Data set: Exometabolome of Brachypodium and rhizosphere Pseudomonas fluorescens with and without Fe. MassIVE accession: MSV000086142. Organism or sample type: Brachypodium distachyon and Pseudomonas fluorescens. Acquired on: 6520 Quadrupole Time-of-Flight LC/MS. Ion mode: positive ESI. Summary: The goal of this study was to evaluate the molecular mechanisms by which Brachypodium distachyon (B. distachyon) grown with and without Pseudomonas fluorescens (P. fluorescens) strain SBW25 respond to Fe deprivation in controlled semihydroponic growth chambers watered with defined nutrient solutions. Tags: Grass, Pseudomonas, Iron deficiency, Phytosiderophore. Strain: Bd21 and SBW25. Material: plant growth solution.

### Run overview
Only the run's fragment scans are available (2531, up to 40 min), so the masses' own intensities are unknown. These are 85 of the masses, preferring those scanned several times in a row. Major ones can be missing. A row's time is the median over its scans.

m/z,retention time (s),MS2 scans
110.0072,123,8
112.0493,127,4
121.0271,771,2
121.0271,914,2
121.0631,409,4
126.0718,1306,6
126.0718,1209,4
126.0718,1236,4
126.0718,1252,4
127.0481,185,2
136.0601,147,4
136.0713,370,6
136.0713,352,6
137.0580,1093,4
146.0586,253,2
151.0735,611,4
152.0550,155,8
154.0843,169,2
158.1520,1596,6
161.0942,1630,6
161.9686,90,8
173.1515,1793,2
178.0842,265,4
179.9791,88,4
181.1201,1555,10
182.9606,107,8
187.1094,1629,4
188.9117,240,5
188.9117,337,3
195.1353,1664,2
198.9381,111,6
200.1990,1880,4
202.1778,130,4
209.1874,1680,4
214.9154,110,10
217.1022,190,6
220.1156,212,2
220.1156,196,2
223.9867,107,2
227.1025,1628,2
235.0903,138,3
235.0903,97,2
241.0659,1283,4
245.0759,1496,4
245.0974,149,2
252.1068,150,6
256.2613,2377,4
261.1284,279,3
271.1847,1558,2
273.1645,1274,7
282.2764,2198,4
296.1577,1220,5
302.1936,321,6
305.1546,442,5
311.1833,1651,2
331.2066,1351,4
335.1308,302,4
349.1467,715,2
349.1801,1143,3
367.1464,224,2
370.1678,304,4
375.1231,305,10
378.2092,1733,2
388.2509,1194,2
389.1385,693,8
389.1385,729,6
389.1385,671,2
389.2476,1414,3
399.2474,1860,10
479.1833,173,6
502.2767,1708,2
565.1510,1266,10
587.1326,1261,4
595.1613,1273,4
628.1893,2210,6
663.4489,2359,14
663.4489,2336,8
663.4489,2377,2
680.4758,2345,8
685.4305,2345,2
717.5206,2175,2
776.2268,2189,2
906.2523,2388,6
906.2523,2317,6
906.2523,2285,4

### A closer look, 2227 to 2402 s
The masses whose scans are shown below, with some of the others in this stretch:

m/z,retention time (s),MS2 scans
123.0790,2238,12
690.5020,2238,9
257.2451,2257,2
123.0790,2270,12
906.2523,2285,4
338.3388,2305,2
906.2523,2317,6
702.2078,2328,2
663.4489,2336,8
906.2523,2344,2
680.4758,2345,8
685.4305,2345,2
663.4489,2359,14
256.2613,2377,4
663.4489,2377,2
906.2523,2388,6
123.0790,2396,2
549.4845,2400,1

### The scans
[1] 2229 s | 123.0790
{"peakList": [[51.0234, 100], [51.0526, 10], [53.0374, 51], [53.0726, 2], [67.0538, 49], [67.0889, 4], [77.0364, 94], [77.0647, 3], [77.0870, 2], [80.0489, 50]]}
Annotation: Ion C8H11O+, likely [M+H]+ of C8H10O; structure open.
Peak formulas, by exact mass: 67.0538 C5H7+; 53.0374 C4H5+; 51.0234 C4H3+

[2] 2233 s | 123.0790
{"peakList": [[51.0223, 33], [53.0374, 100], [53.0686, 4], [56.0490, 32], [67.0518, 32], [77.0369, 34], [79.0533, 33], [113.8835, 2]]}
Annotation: Ion C8H11O+, likely [M+H]+ of C8H10O; structure open.
Peak formulas, by exact mass: 79.0533 C6H7+; 77.0369 C6H5+; 53.0374 C4H5+; 51.0223 C4H3+

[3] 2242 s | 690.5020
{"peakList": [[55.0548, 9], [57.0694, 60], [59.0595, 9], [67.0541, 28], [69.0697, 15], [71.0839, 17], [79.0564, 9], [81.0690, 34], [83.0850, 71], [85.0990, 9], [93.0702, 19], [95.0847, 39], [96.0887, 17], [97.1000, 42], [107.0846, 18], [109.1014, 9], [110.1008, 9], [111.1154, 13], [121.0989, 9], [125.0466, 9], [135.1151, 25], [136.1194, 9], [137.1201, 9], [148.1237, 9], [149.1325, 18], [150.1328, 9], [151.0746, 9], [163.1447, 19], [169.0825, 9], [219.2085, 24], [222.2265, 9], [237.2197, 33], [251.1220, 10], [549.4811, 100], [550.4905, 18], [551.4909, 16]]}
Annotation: Level 3: PE 32:1 | C37H72NO8P | [M+H]+. Only the total of carbons and double bonds is known.
Peak formulas, by exact mass: 550.4905 C31H69NO4P+; 549.4811 C35H65O4+; 237.2197 C16H29O+; 219.2085 C16H27+; 151.0746 C9H11O2+; 135.1151 C10H15+; 111.1154 C8H15+; 107.0846 C8H11+; 97.1000 C7H13+; 95.0847 C7H11+; 83.0850 C6H11+; 81.0690 C6H9+; 71.0839 C5H11+; 69.0697 C5H9+; 67.0541 C5H7+; 57.0694 C4H9+; 55.0548 C4H7+

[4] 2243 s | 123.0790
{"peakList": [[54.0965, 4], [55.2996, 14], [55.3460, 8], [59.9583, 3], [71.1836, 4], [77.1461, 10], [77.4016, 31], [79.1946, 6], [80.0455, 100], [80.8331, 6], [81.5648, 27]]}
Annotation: Best ion formula, uncertain: C8H11O+. This scan alone may not settle the call. Much of the strong signal is not assigned to this ion.

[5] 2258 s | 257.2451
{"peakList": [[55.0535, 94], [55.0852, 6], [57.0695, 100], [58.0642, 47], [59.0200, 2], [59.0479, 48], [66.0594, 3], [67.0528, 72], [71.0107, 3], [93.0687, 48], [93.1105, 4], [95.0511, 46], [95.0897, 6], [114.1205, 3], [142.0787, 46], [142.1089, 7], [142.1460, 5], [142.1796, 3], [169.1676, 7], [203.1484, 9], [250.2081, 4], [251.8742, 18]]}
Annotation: Ion C16H33O2+, likely [M+H]+ of C16H32O2; structure open.
Peak formulas, by exact mass: 93.0687 C7H9+; 67.0528 C5H7+; 59.0479 C3H7O+; 57.0695 C4H9+; 55.0535 C4H7+
Chance of each structure for C16H32O2 [M+H]+: Palmitic acid, CCCCCCCCCCCCCCCC(=O)O: 32%; something else: 68%

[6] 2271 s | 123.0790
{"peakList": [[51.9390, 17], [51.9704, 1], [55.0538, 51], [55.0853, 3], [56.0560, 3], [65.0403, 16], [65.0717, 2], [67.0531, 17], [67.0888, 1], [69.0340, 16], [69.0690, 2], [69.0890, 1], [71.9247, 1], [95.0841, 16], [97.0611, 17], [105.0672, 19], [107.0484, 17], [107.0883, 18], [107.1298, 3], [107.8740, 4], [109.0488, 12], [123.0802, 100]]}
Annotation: Best ion formula, uncertain: C8H11O+.

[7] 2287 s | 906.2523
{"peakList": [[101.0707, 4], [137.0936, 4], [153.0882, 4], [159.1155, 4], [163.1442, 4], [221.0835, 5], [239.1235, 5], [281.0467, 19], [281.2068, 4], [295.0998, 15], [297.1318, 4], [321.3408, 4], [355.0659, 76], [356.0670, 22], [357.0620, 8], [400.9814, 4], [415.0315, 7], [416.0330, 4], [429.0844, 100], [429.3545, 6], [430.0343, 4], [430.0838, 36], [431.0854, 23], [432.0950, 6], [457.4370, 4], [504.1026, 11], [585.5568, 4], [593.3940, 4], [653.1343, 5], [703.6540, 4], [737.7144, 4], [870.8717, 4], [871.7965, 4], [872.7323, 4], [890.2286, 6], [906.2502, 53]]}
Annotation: Likely siloxane background ion. This scan alone may not settle the call.

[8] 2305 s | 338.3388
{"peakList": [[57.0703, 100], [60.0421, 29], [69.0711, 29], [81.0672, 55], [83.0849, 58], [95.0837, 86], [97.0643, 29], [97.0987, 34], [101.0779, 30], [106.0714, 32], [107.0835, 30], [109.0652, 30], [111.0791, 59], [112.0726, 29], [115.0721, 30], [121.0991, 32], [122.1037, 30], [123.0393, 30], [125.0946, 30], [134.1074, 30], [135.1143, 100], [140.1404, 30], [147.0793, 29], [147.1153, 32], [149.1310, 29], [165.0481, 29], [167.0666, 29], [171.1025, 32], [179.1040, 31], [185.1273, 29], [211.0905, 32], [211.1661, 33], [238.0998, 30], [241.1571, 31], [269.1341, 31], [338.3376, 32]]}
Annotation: Best ion formula, uncertain: C22H44NO+. Much of the strong signal is not assigned to this ion.

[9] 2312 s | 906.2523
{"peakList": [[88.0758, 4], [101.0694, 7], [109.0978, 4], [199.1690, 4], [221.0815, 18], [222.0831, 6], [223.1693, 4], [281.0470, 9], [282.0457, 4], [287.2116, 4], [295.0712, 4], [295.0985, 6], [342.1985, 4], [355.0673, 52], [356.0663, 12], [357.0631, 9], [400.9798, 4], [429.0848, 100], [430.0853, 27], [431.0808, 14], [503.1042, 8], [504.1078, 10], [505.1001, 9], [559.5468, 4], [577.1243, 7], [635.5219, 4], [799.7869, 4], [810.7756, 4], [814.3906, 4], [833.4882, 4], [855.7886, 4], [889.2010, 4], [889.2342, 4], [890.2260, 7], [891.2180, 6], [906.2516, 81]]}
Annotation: Likely siloxane background ion.

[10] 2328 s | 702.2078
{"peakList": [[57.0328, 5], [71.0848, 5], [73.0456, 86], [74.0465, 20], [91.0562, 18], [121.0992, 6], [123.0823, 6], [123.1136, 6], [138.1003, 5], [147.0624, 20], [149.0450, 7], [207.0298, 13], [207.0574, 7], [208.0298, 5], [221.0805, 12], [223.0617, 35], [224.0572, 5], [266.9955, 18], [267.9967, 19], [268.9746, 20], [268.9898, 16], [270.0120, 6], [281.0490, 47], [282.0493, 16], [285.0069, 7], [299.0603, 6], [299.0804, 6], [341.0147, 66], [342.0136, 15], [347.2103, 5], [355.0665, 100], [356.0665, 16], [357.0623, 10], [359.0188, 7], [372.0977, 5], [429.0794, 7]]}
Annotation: Low-mass fragments fit 71.0848 C5H11+, 57.0328 C3H5O+.

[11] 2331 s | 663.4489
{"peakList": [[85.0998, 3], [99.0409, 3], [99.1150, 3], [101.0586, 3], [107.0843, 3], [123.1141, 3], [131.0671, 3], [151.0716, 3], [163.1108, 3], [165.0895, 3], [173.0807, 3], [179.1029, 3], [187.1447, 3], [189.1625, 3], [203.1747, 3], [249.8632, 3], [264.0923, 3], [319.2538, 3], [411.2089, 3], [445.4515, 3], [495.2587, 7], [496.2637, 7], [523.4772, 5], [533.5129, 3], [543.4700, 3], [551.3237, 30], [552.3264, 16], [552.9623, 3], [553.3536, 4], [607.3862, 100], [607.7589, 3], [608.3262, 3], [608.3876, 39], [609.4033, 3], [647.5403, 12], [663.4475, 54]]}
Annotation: [M+H]+ of C42H63O4P, probably Tris(2,4-di-tert-butylphenyl)phosphate, CC(C)(C)c1ccc(OP(=O)(Oc2ccc(C(C)(C)C)cc2C(C)(C)C)Oc2ccc(C(C)(C)C)cc2C(C)(C)C)c(C(C)(C)C)c1. Likely class: Organic phosphoric acids and derivatives. This scan alone may not settle the call.
Peak formulas, by exact mass: 663.4475 precursor; 607.3862 C38H56O4P+; 551.3237 C34H48O4P+; 495.2587 C30H40O4P+
Chance of each structure for C42H63O4P [M+H]+: Tris(2,4-di-tert-butylphenyl)phosphate, CC(C)(C)c1ccc(OP(=O)(Oc2ccc(C(C)(C)C)cc2C(C)(C)C)Oc2ccc(C(C)(C)C)cc2C(C)(C)C)c(C(C)(C)C)c1: 79%; something else: 21%

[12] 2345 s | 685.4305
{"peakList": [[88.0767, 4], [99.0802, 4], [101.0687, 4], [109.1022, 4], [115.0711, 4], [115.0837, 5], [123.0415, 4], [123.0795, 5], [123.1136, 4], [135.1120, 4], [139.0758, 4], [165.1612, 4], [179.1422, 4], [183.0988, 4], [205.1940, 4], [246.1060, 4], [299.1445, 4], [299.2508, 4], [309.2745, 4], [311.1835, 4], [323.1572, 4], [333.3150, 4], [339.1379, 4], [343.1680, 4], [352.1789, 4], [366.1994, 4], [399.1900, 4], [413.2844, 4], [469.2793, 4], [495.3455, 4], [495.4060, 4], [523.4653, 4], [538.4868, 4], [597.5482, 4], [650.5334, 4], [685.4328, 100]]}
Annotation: Best ion formula, uncertain: C42H63NaO4P+. Another ion of the same compound would help confirm this.

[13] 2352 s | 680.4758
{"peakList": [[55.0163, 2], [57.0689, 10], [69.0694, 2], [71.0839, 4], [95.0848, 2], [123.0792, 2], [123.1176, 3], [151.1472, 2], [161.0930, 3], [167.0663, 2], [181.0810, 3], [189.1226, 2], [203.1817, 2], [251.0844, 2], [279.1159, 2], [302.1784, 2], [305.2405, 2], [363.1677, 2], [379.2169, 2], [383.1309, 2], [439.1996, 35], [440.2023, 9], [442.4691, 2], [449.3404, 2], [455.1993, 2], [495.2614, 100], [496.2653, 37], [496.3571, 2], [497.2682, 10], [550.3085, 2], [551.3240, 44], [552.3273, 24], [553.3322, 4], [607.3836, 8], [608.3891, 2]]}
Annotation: [M+NH4]+ of C42H63O4P; a weak lead is Tris(2,4-di-tert-butylphenyl)phosphate, CC(C)(C)c1ccc(OP(=O)(Oc2ccc(C(C)(C)C)cc2C(C)(C)C)Oc2ccc(C(C)(C)C)cc2C(C)(C)C)c(C(C)(C)C)c1 or something close to it.
Peak formulas, by exact mass: 607.3836 C38H56O4P+; 551.3240 C34H48O4P+; 495.2614 C30H40O4P+; 439.1996 C26H32O4P+; 57.0689 C4H9+
Chance of each structure for C42H63O4P [M+NH4]+: Tris(2,4-di-tert-butylphenyl)phosphate, CC(C)(C)c1ccc(OP(=O)(Oc2ccc(C(C)(C)C)cc2C(C)(C)C)Oc2ccc(C(C)(C)C)cc2C(C)(C)C)c(C(C)(C)C)c1: 42%; tris(3,5-ditert-butylphenyl) phosphate, CC(C)(C)c1cc(OP(=O)(Oc2cc(C(C)(C)C)cc(C(C)(C)C)c2)Oc2cc(C(C)(C)C)cc(C(C)(C)C)c2)cc(C(C)(C)C)c1: 5%; something else: 53%

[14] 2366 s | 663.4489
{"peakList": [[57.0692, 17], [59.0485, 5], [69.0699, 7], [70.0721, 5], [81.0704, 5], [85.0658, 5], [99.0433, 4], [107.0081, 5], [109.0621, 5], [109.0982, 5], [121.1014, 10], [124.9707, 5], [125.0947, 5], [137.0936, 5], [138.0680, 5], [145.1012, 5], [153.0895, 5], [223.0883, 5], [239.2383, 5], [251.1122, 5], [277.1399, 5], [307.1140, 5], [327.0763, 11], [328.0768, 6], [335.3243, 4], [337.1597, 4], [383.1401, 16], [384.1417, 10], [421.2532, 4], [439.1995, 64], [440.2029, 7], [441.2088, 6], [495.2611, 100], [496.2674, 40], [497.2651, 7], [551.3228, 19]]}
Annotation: Likely Tris(2,4-di-tert-butylphenyl)phosphate, CC(C)(C)c1ccc(OP(=O)(Oc2ccc(C(C)(C)C)cc2C(C)(C)C)Oc2ccc(C(C)(C)C)cc2C(C)(C)C)c(C(C)(C)C)c1 or a close isomer (C42H63O4P, [M+H]+).
Peak formulas, by exact mass: 551.3228 C34H48O4P+; 495.2611 C30H40O4P+; 439.1995 C26H32O4P+; 125.0947 C8H13O+; 69.0699 C5H9+; 59.0485 C3H7O+; 57.0692 C4H9+
Chance of each structure for C42H63O4P [M+H]+: Tris(2,4-di-tert-butylphenyl)phosphate, CC(C)(C)c1ccc(OP(=O)(Oc2ccc(C(C)(C)C)cc2C(C)(C)C)Oc2ccc(C(C)(C)C)cc2C(C)(C)C)c(C(C)(C)C)c1: 50%; tris(2,3-ditert-butylphenyl) phosphate, CC(C)(C)c1cccc(OP(=O)(Oc2cccc(C(C)(C)C)c2C(C)(C)C)Oc2cccc(C(C)(C)C)c2C(C)(C)C)c1C(C)(C)C: 4%; tris(2,5-ditert-butylphenyl) phosphate, CC(C)(C)c1ccc(C(C)(C)C)c(OP(=O)(Oc2cc(C(C)(C)C)ccc2C(C)(C)C)Oc2cc(C(C)(C)C)ccc2C(C)(C)C)c1: 3%; something else: 43%

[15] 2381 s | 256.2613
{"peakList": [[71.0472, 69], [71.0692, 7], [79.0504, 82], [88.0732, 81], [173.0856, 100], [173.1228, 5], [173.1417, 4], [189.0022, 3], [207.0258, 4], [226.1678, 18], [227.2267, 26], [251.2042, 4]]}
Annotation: Ion formula C16H34NO+; adduct and structure open. This scan alone may not settle the call. Much of the strong signal is not assigned to this ion.

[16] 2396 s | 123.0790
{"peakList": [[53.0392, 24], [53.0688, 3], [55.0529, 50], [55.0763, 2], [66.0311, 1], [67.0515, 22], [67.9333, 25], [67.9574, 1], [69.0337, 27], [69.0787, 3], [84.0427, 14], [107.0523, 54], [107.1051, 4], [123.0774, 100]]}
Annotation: Low-mass fragments fit 69.0337 C4H5O+, 55.0529 C4H7+, 53.0392 C4H5+.

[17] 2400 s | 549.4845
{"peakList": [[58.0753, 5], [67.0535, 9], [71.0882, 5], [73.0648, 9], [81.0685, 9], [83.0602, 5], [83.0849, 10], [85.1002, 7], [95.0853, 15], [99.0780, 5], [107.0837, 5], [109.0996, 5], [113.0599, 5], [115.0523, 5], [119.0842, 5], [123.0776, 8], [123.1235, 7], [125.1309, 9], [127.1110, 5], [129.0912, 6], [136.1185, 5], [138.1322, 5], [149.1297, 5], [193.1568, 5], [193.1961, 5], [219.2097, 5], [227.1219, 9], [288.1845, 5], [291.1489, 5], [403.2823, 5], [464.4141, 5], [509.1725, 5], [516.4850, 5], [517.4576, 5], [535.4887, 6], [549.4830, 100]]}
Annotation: Ion C35H65O4+, likely [M+H-H2O]+ of C35H66O5; structure open.

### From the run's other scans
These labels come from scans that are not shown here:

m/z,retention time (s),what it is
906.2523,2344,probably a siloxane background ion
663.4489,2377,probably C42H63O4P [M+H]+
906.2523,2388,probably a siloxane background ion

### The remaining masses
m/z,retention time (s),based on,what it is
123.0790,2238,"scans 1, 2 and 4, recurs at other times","probably C8H10O [M+H]+ (perhaps background, or a peak's tail)"
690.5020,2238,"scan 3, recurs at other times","PE 32:1, C37H72NO8P [M+H]+ (perhaps background, or a peak's tail)"
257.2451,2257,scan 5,probably C16H32O2 [M+H]+
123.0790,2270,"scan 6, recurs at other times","tentatively C8H11O+ (perhaps background, or a peak's tail)"
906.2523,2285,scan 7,probably a siloxane background ion
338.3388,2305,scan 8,tentatively C22H44NO+ (the spectrum may be mixed)
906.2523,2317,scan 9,probably a siloxane background ion
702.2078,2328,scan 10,no label
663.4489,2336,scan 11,"likely Tris(2,4-di-tert-butylphenyl)phosphate, C42H63O4P [M+H]+, usually a lab contaminant"
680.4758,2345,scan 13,"tentatively Tris(2,4-di-tert-butylphenyl)phosphate or an isomer, C42H63O4P [M+NH4]+, usually a lab contaminant"
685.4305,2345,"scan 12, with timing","probably [M+Na]+ of the molecule that gives 680.4758 (tentatively Tris(2,4-di-tert-butylphenyl)phosphate or an isomer), usually a lab contaminant"
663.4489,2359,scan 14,"likely Tris(2,4-di-tert-butylphenyl)phosphate or an isomer, C42H63O4P [M+H]+, usually a lab contaminant"
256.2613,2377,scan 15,probably C16H34NO+ (the spectrum may be mixed)
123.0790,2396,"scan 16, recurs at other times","no label (perhaps background, or a peak's tail)"
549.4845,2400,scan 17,probably C35H66O5 [M+H-H2O]+

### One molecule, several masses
- At 2345 s, 2 masses probably come from one molecule, tentatively Tris(2,4-di-tert-butylphenyl)phosphate or an isomer (C42H63O4P), usually a lab contaminant: 680.4758 [M+NH4]+ and 685.4305 [M+Na]+.